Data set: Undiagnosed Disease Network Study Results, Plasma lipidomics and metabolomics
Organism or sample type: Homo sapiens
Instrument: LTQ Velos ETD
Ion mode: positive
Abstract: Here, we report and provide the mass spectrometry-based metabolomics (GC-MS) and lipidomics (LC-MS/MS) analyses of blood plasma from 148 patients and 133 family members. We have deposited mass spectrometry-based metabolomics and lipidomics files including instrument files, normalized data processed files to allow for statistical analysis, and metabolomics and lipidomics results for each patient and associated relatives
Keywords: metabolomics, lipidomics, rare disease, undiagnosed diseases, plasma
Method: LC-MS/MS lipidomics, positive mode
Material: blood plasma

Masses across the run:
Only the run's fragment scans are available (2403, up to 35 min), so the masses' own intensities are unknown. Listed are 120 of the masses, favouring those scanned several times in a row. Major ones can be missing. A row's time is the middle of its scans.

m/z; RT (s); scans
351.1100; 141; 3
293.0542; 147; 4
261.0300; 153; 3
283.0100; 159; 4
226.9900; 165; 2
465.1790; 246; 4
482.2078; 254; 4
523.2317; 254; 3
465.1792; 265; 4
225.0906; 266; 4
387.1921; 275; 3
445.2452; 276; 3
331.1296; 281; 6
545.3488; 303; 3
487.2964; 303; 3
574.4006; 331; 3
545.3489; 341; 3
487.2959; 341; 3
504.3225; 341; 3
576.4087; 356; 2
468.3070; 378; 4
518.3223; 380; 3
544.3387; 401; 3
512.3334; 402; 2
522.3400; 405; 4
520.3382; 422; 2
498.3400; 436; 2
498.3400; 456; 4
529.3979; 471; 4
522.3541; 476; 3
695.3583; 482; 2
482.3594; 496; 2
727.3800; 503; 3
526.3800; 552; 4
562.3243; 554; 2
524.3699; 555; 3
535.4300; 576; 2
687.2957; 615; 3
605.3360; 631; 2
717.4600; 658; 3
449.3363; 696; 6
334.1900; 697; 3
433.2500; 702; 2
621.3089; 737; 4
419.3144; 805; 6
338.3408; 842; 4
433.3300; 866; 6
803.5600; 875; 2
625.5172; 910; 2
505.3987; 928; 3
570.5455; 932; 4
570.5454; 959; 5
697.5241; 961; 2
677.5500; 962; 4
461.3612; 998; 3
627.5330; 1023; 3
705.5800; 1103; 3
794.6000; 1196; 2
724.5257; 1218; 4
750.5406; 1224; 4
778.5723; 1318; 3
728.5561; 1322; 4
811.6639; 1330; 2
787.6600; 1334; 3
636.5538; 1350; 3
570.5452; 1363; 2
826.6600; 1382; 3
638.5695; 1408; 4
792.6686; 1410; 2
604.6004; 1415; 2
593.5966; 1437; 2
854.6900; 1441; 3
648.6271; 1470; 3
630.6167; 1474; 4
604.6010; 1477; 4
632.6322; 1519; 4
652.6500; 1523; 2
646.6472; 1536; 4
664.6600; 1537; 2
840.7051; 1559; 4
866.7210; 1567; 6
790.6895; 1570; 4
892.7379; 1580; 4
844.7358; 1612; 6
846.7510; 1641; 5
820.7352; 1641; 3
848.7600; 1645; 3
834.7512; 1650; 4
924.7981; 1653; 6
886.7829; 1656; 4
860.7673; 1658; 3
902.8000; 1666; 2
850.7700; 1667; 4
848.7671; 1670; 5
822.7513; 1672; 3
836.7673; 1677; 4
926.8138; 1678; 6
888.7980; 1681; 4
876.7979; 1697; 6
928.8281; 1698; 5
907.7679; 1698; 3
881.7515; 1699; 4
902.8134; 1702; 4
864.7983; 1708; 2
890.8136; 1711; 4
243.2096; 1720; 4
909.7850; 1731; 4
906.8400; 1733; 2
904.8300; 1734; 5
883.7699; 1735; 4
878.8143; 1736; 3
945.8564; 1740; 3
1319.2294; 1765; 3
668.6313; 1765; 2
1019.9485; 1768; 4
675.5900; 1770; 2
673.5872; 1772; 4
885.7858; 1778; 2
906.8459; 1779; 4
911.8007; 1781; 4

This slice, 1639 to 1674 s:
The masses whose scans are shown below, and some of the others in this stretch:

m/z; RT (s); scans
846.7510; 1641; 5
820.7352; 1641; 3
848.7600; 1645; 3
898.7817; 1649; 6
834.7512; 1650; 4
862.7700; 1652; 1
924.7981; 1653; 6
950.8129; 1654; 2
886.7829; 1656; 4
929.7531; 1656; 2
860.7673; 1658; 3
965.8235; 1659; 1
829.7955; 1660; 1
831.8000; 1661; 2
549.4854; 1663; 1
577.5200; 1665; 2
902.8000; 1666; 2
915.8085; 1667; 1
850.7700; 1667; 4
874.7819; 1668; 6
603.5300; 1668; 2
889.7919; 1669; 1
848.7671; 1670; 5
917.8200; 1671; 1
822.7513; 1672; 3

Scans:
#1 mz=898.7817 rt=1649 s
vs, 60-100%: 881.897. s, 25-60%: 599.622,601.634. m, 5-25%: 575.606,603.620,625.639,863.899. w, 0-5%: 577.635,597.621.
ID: Ion formula C57H104NO6+; adduct and structure open. This scan alone may not settle the call. Some main peaks are unassigned, so the spectrum may be mixed.

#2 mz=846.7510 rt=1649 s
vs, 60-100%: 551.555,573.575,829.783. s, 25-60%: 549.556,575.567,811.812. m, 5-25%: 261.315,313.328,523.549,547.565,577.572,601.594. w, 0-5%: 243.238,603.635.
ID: C53H100NO6+; most likely C53H96O6 as [M+NH4]+. No structure assigned.

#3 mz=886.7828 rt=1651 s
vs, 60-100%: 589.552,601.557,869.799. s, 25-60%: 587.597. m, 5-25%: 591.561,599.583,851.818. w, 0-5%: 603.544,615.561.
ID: Ion formula probably C56H104NO6+.
Peaks: m/z 589.552 C39H73O3+; m/z 601.557 C40H73O3+

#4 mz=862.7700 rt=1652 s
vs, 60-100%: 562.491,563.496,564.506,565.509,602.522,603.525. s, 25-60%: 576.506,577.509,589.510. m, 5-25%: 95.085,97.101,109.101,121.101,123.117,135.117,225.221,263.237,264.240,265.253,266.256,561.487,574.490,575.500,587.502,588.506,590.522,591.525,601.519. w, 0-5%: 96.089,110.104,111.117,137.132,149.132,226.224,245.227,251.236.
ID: Ion formula probably C54H102NO6+. The selected precursor is its M+2 isotope peak.

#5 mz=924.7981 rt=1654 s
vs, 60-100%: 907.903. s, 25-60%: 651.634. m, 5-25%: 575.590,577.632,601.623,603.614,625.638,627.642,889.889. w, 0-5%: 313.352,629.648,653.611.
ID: Ion formula probably C59H106NO6+. Some main peaks are unassigned, so the spectrum may be mixed.

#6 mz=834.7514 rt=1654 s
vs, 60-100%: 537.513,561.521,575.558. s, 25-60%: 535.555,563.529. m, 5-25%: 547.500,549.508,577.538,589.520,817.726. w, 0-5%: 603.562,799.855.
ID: Ion formula probably C52H100NO6+. This scan alone may not settle the call.
Peaks: m/z 561.521 C37H69O3+; m/z 589.520 C38H69O4+; m/z 817.726 C52H97O6+ (NH3 lost)

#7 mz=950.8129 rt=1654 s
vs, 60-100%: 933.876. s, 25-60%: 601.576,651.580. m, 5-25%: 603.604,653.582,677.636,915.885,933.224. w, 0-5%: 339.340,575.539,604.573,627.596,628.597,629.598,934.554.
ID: Ion formula probably C61H108NO6+. This scan alone may not settle the call. Some main peaks are unassigned, so the spectrum may be mixed.

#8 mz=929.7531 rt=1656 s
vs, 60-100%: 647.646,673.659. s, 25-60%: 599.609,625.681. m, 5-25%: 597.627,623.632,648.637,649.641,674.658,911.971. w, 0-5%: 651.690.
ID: C59H102NaO6+; most likely C59H102O6 as [M+Na]+. No structure assigned. This scan alone may not settle the call.
Peaks: m/z 623.632 C41H83O3+

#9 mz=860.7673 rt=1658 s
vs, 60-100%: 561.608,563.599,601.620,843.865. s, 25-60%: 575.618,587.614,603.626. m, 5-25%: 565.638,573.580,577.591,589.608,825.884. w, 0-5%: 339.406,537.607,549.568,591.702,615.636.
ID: Ion formula probably C54H102NO6+.

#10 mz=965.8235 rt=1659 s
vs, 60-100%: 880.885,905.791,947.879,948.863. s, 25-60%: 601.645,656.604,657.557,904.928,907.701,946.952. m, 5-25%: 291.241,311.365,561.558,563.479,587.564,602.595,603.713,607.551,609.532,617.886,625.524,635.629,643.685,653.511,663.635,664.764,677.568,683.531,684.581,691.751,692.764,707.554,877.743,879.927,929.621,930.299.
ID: Ion formula C61H109N2O6+; adduct and structure open. Another ion of the same compound would help confirm this.

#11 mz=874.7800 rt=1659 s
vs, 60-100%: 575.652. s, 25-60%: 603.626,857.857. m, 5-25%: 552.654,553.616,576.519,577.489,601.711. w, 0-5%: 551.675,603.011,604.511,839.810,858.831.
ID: Ion formula probably C55H104NO6+. This scan alone may not settle the call.

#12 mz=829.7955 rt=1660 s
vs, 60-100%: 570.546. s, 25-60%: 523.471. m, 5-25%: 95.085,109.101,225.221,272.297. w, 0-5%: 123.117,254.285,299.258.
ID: Small ions: 109.101 C8H13+, 95.085 C7H11+. No confident formula. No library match.

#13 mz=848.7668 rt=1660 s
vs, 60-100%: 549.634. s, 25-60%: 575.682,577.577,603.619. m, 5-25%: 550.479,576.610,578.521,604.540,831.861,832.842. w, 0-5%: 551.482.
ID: Ion formula probably C53H102NO6+.
Peaks: m/z 549.634 C39H81+

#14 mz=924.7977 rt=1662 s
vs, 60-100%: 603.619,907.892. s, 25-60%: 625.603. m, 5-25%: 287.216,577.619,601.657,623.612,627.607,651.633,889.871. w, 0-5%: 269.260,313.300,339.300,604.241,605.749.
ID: Appears at about the same time as scan 8, and together they fit one molecule, C59H102O6, as [M+Na]+ there and [M+NH4]+ here. The ion is then C59H106NO6+.

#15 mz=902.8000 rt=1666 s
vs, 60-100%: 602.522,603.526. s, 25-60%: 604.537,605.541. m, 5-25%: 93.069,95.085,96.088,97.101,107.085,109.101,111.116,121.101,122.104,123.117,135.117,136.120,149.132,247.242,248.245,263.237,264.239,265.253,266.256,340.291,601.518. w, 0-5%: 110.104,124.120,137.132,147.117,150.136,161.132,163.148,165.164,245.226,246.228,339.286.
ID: Small ions: 149.132 C11H17+, 135.117 C10H15+, 123.117 C9H15+, 121.101 C9H13+, 111.116 C8H15+, 109.101 C8H13+, 107.085 C8H11+, 97.101 C7H13+, 95.085 C7H11+, 93.069 C7H9+. No confident formula. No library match.

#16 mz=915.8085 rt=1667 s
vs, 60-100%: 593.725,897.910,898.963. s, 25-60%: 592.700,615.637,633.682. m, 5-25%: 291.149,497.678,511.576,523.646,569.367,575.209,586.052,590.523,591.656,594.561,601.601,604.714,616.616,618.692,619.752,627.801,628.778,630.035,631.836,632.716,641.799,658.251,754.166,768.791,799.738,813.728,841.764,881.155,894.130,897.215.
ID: Ion formula probably C57H107N2O6+. Another ion of the same compound would help confirm this.

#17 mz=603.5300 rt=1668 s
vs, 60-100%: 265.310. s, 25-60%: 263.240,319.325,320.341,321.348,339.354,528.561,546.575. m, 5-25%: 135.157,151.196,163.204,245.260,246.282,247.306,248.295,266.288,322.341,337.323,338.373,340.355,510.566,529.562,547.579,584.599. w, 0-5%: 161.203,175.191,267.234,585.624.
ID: Ion formula probably C39H71O4+. This scan alone may not settle the call.

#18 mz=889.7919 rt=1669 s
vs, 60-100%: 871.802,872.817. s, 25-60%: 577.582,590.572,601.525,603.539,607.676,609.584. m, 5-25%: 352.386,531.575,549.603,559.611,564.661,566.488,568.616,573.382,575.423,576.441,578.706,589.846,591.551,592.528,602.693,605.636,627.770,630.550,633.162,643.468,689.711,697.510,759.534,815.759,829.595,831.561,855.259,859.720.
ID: Ion formula probably C55H105N2O6+. Another ion of the same compound would help confirm this.

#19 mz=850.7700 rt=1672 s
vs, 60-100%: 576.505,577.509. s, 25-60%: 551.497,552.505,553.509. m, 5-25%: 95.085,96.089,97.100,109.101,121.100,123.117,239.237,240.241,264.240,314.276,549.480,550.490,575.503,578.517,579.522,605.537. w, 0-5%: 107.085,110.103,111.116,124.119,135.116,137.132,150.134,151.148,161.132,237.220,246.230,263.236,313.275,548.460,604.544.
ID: Ion formula probably C53H102NO6+. The selected precursor is its M+2 isotope peak.

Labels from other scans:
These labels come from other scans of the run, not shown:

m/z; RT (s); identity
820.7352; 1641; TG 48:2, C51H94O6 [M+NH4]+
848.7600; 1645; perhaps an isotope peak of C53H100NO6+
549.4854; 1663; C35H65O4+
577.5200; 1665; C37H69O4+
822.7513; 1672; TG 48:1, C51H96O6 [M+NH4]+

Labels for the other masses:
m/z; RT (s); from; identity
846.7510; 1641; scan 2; probably C53H96O6 [M+NH4]+
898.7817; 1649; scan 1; probably C57H104NO6+ (the spectrum may be mixed)
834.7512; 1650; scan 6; tentatively C52H100NO6+
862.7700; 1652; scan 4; perhaps an isotope peak of C54H102NO6+
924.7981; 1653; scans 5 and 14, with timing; probably [M+NH4]+ of the molecule that gives 929.7531 (C59H102O6)
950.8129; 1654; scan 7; tentatively C61H108NO6+ (the spectrum may be mixed)
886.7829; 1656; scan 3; tentatively C56H104NO6+
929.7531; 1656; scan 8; probably C59H102O6 [M+Na]+
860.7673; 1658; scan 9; tentatively C54H102NO6+
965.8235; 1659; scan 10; probably C61H109N2O6+
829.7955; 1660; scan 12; no label
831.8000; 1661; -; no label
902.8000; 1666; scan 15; no label
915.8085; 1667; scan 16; tentatively C57H107N2O6+
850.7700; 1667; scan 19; perhaps an isotope peak of C53H102NO6+
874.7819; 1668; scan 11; tentatively C55H104NO6+
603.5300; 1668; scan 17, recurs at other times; tentatively C39H71O4+ (perhaps background, or a peak's tail)
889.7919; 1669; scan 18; tentatively C55H105N2O6+
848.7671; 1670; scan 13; tentatively C53H102NO6+
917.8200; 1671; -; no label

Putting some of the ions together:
- At 1656 s, 2 masses probably come from one molecule, C59H102O6: 929.7531 [M+Na]+ and 924.7981 [M+NH4]+.